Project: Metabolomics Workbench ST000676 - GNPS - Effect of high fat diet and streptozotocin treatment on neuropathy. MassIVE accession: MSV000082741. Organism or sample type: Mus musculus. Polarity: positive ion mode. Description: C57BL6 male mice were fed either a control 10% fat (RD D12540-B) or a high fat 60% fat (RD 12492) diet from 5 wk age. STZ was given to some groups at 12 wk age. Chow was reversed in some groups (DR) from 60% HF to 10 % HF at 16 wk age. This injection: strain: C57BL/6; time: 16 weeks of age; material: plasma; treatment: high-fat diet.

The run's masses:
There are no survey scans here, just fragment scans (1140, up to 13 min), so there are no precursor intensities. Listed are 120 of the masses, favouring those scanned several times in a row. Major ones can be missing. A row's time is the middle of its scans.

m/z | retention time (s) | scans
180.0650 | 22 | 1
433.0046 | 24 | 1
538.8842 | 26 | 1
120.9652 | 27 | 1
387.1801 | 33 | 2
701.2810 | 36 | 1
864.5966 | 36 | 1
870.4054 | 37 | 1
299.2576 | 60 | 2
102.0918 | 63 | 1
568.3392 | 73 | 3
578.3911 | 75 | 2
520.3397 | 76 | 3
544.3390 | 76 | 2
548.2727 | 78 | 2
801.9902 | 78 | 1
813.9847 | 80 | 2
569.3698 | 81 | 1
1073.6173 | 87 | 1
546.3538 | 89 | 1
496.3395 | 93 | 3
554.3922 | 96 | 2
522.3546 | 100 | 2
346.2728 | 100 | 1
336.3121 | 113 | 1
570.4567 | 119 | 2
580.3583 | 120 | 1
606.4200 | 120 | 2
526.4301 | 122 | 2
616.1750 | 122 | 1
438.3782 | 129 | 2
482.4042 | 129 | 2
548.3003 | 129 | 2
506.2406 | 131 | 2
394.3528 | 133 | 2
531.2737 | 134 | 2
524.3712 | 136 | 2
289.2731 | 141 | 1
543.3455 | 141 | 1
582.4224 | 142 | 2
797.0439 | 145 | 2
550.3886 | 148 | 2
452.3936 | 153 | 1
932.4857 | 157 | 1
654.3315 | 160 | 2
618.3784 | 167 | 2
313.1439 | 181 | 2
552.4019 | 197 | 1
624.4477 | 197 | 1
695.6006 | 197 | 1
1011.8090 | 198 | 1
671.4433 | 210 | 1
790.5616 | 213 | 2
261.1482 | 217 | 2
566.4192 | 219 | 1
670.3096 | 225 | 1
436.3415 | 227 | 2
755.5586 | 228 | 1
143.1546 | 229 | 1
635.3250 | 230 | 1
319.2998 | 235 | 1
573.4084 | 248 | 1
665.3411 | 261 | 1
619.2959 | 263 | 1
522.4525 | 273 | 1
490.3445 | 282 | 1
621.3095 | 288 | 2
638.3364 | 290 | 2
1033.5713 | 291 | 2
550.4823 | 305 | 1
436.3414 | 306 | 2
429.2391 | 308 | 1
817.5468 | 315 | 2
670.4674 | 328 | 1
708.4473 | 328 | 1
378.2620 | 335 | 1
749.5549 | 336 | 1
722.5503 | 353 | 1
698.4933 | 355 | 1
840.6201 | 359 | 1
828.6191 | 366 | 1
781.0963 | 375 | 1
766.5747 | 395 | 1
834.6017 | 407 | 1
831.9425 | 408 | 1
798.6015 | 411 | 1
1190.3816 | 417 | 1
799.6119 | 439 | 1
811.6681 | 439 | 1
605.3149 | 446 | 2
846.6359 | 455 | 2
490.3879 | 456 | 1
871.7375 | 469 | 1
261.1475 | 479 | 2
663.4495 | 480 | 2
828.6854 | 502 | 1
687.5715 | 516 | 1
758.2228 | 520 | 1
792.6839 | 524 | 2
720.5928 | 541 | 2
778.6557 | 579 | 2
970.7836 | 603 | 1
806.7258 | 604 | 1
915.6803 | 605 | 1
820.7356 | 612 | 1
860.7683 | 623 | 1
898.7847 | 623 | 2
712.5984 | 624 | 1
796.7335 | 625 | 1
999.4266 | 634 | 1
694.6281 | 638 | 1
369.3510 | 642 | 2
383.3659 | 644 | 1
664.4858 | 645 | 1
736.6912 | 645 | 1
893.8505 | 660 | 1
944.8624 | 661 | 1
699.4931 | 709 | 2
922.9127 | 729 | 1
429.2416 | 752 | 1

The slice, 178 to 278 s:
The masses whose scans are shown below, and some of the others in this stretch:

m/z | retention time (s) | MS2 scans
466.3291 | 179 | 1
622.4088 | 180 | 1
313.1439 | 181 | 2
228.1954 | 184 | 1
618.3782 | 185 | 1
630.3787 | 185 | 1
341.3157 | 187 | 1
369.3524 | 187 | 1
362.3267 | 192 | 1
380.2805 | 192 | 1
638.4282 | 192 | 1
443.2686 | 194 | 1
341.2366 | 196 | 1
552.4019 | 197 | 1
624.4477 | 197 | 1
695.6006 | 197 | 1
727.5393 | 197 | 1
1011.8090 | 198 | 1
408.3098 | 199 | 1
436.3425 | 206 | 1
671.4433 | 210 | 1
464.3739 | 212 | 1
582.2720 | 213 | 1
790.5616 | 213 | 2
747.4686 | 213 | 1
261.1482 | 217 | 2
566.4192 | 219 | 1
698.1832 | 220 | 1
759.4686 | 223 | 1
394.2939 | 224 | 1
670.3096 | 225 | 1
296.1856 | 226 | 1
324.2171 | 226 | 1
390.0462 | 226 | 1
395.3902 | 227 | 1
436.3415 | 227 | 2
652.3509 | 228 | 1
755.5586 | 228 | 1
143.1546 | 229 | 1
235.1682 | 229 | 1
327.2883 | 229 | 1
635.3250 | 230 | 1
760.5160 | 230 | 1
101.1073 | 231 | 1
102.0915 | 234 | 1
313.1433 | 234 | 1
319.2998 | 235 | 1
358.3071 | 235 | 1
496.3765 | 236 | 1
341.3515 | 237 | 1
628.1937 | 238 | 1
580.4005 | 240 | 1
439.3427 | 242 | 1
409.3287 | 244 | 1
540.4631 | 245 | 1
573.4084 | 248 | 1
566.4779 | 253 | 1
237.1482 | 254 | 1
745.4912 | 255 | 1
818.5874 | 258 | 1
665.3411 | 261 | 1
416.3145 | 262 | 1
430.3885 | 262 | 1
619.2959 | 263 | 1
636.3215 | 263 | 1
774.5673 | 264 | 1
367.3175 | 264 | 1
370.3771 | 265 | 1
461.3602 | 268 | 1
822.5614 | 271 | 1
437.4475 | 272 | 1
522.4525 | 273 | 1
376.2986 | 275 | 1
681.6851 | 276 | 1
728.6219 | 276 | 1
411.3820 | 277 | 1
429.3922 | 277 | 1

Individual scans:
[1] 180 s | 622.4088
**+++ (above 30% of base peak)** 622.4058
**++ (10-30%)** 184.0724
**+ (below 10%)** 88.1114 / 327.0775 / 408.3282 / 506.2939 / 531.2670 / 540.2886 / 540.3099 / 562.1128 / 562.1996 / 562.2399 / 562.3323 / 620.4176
Tentatively the lipid PC 23:1;O (C31H60NO9P, [M+H]+).
Peaks: m/z 88.1114 C5H14N+ | m/z 184.0724 C5H15NO4P+ | m/z 408.3282 C28H42NO+ | m/z 622.4058 C31H61NO9P+ precursor

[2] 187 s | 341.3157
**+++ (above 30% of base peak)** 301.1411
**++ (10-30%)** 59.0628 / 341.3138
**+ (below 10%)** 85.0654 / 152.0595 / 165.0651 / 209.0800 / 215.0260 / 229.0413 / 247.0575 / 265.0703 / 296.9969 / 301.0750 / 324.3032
Ion formula probably C20H41N2O2+. Another ion of the same compound would help confirm this. Some main peaks are unassigned, so the spectrum may be mixed.

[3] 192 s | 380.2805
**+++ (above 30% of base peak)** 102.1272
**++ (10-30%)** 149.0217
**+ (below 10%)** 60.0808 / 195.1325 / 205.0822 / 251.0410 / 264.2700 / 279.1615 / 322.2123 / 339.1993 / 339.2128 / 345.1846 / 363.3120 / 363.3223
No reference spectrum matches. Candidate ion formulas, none certain: C22H38NO4+ 0.19. Small ions: 102.1272 C6H16N+.

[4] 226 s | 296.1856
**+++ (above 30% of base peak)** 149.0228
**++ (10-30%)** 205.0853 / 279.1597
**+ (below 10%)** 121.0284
[M+NH4]+ of C16H22O4; a weak lead is Dibutyl phthalate, CCCCOC(=O)c1ccccc1C(=O)OCCCC or something close to it. Likely class: Benzene and substituted derivatives.
Peaks: m/z 149.0228 C8H5O3+ | m/z 279.1597 C16H23O4+ (loss of NH3)

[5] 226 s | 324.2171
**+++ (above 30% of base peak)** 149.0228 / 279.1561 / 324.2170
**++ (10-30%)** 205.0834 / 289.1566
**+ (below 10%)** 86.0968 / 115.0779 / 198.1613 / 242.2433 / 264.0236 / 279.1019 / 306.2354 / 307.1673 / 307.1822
Ion formula probably C18H30NO4+. A better scan would help confirm this.

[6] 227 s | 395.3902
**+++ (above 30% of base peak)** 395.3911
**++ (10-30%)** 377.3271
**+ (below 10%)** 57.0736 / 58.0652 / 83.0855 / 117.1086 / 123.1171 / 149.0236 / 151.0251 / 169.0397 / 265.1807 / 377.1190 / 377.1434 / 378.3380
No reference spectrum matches. No formula scored well. Small ions: 123.1171 C9H15+, 83.0855 C6H11+, 58.0652 C3H8N+.

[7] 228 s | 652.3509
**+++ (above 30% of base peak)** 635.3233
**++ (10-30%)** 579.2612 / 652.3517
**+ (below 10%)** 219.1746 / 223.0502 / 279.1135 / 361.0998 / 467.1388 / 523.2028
Ion formula probably C34H56NO7P2+.
Peaks: m/z 523.2028 C26H37O7P2+ (loss of C8H19N) | m/z 579.2612 C30H45O7P2+ (loss of C4H11N) | m/z 635.3233 C34H53O7P2+ (loss of NH3) | m/z 652.3517 C34H56NO7P2+ precursor

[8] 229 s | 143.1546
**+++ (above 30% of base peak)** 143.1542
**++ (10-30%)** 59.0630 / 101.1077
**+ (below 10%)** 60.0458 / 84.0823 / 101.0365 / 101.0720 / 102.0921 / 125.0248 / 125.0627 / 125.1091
Ion formula probably C8H19N2+. This spectrum alone may not be enough to confirm it.

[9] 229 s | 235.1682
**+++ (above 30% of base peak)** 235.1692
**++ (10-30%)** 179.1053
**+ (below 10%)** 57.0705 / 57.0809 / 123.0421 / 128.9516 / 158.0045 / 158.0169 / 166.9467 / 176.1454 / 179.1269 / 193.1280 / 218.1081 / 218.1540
[M+H]+ of C15H22O2; a weak lead is 3,5-Ditert-butyl-4-hydroxybenzaldehyde, CC(C)(C)c1cc(C=O)cc(C(C)(C)C)c1O or something close to it.
Peaks: m/z 57.0705 C4H9+ (loss of C11H14O2) | m/z 179.1053 C11H15O2+ (loss of C4H8) | m/z 235.1692 C15H23O2+ precursor
Chance of each structure for C15H22O2 [M+H]+: 3,5-Ditert-butyl-4-hydroxybenzaldehyde, CC(C)(C)c1cc(C=O)cc(C(C)(C)C)c1O 0.41 | 3,5-Di-tert-butylsalicylaldehyde, CC(C)(C)c1cc(C=O)c(O)c(C(C)(C)C)c1 0.06 | other 0.53

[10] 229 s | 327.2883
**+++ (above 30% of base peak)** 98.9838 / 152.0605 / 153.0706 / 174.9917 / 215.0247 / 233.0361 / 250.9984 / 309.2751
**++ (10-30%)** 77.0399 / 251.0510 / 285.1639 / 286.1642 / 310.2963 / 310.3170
Ion formula probably C20H39O3+. This spectrum alone may not be enough to confirm it.

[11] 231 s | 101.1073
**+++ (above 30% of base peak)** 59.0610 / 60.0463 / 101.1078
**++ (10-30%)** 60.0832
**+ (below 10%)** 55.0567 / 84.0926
C5H13N2+; most likely C5H12N2 as [M+H]+. No structure assigned.

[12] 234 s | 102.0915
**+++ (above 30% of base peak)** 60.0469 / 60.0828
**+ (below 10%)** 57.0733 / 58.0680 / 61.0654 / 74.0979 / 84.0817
Ion formula probably C5H12NO+. Some main peaks are unassigned, so the spectrum may be mixed.

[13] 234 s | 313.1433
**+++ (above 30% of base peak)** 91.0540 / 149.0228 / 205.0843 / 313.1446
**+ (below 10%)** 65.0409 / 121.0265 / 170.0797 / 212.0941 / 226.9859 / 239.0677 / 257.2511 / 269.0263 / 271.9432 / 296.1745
[M+H]+ of C19H20O4; a weak lead is Benzyl butyl phthalate, CCCCOC(=O)c1ccccc1C(=O)OCc1ccccc1 or something close to it. This spectrum alone may not be enough to confirm it.
Peaks: m/z 91.0540 C7H7+ | m/z 149.0228 C8H5O3+ (loss of C11H16O) | m/z 313.1446 C19H21O4+ precursor

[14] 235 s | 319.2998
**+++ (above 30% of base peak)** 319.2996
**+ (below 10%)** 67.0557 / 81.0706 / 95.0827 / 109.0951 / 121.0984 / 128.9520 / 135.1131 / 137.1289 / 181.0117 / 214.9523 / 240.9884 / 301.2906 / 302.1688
Ion formula probably C22H39O+.

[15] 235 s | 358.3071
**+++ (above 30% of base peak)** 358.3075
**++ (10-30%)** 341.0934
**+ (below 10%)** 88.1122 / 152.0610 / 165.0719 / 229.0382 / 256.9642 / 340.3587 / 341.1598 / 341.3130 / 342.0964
Ion formula probably C22H41NNaO+. Another ion of the same compound would help confirm this.

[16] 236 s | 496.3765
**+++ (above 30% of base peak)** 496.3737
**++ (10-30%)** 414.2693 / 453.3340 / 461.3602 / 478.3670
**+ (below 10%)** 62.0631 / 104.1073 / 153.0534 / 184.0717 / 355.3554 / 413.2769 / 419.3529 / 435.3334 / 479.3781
Composition C25H55NO6P+; not identified further. Likely class: Glycerophospholipids.
Peaks: m/z 104.1073 C5H14NO+ | m/z 153.0534 C8H9O3+ | m/z 355.3554 C23H47O2+ (loss of C2H8NO4P) | m/z 453.3340 C23H50O6P+ (loss of C2H5N) | m/z 478.3670 C25H53NO5P+ (loss of H2O) | m/z 496.3737 C25H55NO6P+ precursor

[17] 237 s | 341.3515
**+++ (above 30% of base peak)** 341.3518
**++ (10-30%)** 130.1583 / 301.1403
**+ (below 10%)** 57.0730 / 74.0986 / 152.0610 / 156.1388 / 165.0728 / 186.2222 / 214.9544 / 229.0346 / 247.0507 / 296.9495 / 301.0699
Ion formula probably C21H45N2O+.

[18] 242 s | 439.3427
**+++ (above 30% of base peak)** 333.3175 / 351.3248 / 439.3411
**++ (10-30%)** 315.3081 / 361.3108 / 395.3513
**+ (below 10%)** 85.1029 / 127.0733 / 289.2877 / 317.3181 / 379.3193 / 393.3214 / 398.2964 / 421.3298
C26H47O5+; most likely C26H46O5 as [M+H]+. No structure assigned. A better scan would help confirm this.
Peaks: m/z 289.2877 C21H37+ (loss of C5H10O5) | m/z 317.3181 C23H41+ (loss of C3H6O5) | m/z 351.3248 C23H43O2+ (loss of C3H4O3) | m/z 361.3108 C24H41O2+ (loss of C2H6O3) | m/z 379.3193 C24H43O3+ (loss of C2H4O2) | m/z 395.3513 C25H47O3+ (loss of CO2) | m/z 421.3298 C26H45O4+ (loss of H2O) | m/z 439.3411 C26H47O5+ precursor
Chance of each structure for C26H46O5 [M+H]+: CCCCCCCCCCCCCCCCCC=C1CC(CO)(COC(C)=O)OC1=O 0.40 | other 0.60

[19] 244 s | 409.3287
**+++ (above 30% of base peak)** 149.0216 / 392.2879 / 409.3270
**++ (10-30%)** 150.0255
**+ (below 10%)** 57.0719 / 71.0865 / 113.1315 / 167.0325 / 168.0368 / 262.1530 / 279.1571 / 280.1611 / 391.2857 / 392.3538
Ion formula probably C23H46NaO4+. Another ion of the same compound would help confirm this.

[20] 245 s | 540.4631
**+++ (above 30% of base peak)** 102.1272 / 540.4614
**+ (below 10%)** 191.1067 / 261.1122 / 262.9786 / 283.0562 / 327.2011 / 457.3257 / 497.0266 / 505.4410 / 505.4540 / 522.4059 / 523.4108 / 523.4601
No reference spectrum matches. Candidate ion formulas, none certain: C32H62NO5+ 0.25. Small ions: 102.1272 C6H16N+.

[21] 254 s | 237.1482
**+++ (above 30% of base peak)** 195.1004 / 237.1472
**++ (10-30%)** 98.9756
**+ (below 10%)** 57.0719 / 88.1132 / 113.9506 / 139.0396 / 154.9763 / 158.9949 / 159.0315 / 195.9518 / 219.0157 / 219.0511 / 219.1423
Ion formula probably C14H21O3+. This spectrum alone may not be enough to confirm it.
Peaks: m/z 139.0396 C7H7O3+ (loss of C7H14) | m/z 195.1004 C11H15O3+ (loss of C3H6) | m/z 237.1472 C14H21O3+ precursor

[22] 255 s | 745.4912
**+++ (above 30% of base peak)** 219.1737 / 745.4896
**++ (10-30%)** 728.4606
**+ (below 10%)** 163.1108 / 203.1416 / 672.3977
[M+NH4]+ of C44H61N3O6; best candidate, uncertain: CC(C)(C)c1cc(Cn2c(=O)n(Cc3cc(C(C)(C)C)c(O)c(C(C)(C)C)c3)c(=O)n(Cc3cc(C(C)(C)C)c(O)c(C(C)(C)C)c3)c2=O)ccc1O. Likely class: Benzene and substituted derivatives.
Peaks: m/z 163.1108 C11H15O+ | m/z 219.1737 C15H23O+ | m/z 672.3977 C40H54N3O6+ (loss of C4H11N) | m/z 728.4606 C44H62N3O6+ (loss of NH3) | m/z 745.4896 C44H65N4O6+ precursor
Chance of each structure for C44H61N3O6 [M+NH4]+: CC(C)(C)c1cc(Cn2c(=O)n(Cc3cc(C(C)(C)C)c(O)c(C(C)(C)C)c3)c(=O)n(Cc3cc(C(C)(C)C)c(O)c(C(C)(C)C)c3)c2=O)ccc1O 0.67 | other 0.33

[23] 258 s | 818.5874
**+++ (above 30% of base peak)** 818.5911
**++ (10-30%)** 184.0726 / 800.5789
Ion formula probably C44H85NO10P+. Likely class: Glycerophospholipids.
Peaks: m/z 184.0726 C5H15NO4P+ | m/z 800.5789 C44H83NO9P+ (loss of H2O) | m/z 818.5911 C44H85NO10P+ precursor

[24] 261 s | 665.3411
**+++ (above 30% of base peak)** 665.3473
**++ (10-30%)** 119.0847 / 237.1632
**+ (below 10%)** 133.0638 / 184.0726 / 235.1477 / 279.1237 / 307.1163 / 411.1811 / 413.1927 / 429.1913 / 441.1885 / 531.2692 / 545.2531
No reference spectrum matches. No formula scored well. Small ions: 119.0847 C9H11+.

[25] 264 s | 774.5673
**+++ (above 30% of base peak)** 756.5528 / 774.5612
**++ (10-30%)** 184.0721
Probably PC 34:2;O, C42H80NO9P, as [M+H]+.
Peaks: m/z 184.0721 C5H15NO4P+ | m/z 756.5528 C42H79NO8P+ (loss of H2O) | m/z 774.5612 C42H81NO9P+ precursor

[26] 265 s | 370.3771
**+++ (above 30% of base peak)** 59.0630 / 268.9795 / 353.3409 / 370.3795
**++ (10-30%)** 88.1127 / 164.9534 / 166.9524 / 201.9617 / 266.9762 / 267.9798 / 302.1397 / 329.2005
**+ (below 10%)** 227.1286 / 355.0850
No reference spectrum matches. No formula scored well. Small ions: 88.1127 C5H14N+.

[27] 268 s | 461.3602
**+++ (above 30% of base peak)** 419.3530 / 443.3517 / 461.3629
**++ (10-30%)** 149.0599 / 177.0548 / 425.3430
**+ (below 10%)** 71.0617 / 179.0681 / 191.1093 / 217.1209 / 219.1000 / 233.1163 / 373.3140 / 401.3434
C29H49O4+; most likely C29H48O4 as [M+H]+. No structure assigned.
Peaks: m/z 149.0599 C9H9O2+ | m/z 177.0548 C10H9O3+ | m/z 217.1209 C14H17O2+ | m/z 219.1000 C13H15O3+ | m/z 419.3530 C27H47O3+ (loss of C2H2O) | m/z 425.3430 C29H45O2+ (loss of 2 H2O) | m/z 443.3517 C29H47O3+ (loss of H2O) | m/z 461.3629 C29H49O4+ precursor
Chance of each structure for C29H48O4 [M+H]+: Cc1c(O)c(C)c(C(=O)O)c2c1CCC(C)(CCCC(C)CCCC(C)CCCC(C)C)O2 0.06 | Cc1c(C)c2c(c(C(=O)O)c1O)CCC(C)(CCCC(C)CCCC(C)CCCC(C)C)O2 0.05 | other 0.89

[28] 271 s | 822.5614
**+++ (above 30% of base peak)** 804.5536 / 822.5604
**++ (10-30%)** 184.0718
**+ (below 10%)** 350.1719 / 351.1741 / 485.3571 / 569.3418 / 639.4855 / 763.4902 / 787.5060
Probably PC 38:6;O, C46H80NO9P, as [M+H]+.
Peaks: m/z 485.3571 C24H54O7P+ | m/z 804.5536 C46H79NO8P+ (loss of H2O) | m/z 822.5604 C46H81NO9P+ precursor

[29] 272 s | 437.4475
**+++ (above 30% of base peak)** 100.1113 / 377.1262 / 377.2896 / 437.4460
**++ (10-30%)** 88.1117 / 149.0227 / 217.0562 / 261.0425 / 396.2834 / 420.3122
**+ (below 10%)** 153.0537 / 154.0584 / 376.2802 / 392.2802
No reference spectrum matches. No formula scored well. Small ions: 100.1113 C6H14N+, 88.1117 C5H14N+.

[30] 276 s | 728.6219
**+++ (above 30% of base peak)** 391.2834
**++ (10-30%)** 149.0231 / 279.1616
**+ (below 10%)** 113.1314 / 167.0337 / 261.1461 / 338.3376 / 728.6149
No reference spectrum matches. Candidate ion formulas, none certain: C46H82NO5+ 0.09.

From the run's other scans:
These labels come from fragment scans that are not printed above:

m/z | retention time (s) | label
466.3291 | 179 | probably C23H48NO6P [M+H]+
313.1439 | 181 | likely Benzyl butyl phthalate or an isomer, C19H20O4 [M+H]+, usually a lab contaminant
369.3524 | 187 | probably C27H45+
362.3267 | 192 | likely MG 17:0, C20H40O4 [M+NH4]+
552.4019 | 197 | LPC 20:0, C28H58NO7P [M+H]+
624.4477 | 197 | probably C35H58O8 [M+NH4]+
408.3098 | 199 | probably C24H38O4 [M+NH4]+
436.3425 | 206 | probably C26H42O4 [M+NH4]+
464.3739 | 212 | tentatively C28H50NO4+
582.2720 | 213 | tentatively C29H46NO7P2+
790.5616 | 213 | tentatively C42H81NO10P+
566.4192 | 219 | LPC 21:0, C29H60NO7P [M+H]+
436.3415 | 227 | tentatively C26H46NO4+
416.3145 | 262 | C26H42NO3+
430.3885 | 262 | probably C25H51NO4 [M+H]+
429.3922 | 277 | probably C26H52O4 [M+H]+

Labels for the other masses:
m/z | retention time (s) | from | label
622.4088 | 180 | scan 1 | tentatively PC 23:1;O, C31H60NO9P [M+H]+
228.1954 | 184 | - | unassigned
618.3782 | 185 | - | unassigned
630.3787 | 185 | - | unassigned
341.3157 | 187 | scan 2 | tentatively C20H41N2O2+ (the spectrum may be mixed)
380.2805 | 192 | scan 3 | unassigned
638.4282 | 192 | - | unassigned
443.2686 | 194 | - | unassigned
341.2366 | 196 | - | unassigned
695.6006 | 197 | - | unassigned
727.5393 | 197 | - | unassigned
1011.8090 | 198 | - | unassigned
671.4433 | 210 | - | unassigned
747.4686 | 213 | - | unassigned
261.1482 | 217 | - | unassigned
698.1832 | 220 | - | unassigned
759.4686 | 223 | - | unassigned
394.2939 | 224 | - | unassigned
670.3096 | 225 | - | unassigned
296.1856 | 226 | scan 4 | tentatively Dibutyl phthalate or an isomer, C16H22O4 [M+NH4]+, usually a lab contaminant
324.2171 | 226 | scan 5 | tentatively C18H30NO4+
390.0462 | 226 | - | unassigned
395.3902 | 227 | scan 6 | unassigned
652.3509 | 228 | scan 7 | tentatively C34H56NO7P2+
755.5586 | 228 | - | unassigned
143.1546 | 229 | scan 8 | tentatively C8H19N2+
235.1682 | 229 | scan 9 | tentatively 3,5-Ditert-butyl-4-hydroxybenzaldehyde or an isomer, C15H22O2 [M+H]+, usually a lab contaminant
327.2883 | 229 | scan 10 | tentatively C20H39O3+
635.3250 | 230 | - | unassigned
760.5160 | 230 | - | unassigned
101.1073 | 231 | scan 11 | probably C5H12N2 [M+H]+
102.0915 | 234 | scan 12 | tentatively C5H12NO+ (the spectrum may be mixed)
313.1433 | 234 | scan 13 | tentatively Benzyl butyl phthalate or an isomer, C19H20O4 [M+H]+, usually a lab contaminant
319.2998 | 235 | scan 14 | tentatively C22H39O+
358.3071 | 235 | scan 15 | tentatively C22H41NNaO+
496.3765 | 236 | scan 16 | C25H55NO6P+
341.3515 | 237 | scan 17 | tentatively C21H45N2O+
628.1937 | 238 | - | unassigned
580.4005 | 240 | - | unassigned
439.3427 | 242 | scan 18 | probably C26H46O5 [M+H]+
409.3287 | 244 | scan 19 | tentatively C23H46NaO4+
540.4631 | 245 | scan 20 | unassigned
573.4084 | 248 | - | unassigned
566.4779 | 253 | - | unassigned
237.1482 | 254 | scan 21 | tentatively C14H21O3+
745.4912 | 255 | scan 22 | tentatively CC(C)(C)c1cc(Cn2c(=O)n(Cc3cc(C(C)(C)C)c(O)c(C(C)(C)C)c3)c(=O)n(Cc3cc(C(C)(C)C)c(O)c(C(C)(C)C)c3)c2=O)ccc1O, C44H61N3O6 [M+NH4]+, usually a lab contaminant
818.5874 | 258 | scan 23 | tentatively C44H85NO10P+
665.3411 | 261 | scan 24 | unassigned
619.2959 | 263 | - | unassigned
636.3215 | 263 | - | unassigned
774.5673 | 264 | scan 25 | likely PC 34:2;O, C42H80NO9P [M+H]+
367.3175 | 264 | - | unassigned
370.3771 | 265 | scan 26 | unassigned
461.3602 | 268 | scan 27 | probably C29H48O4 [M+H]+
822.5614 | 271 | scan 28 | likely PC 38:6;O, C46H80NO9P [M+H]+
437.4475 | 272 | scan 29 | unassigned
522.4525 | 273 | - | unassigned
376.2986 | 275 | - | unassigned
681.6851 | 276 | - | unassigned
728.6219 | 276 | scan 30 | unassigned
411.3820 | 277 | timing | probably [M+H-H2O]+ of the molecule that gives 429.3922 (C26H52O4)

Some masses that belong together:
- At 277 s, 2 masses probably come from one molecule, C26H52O4: 429.3922 [M+H]+ and 411.3820 [M+H-H2O]+.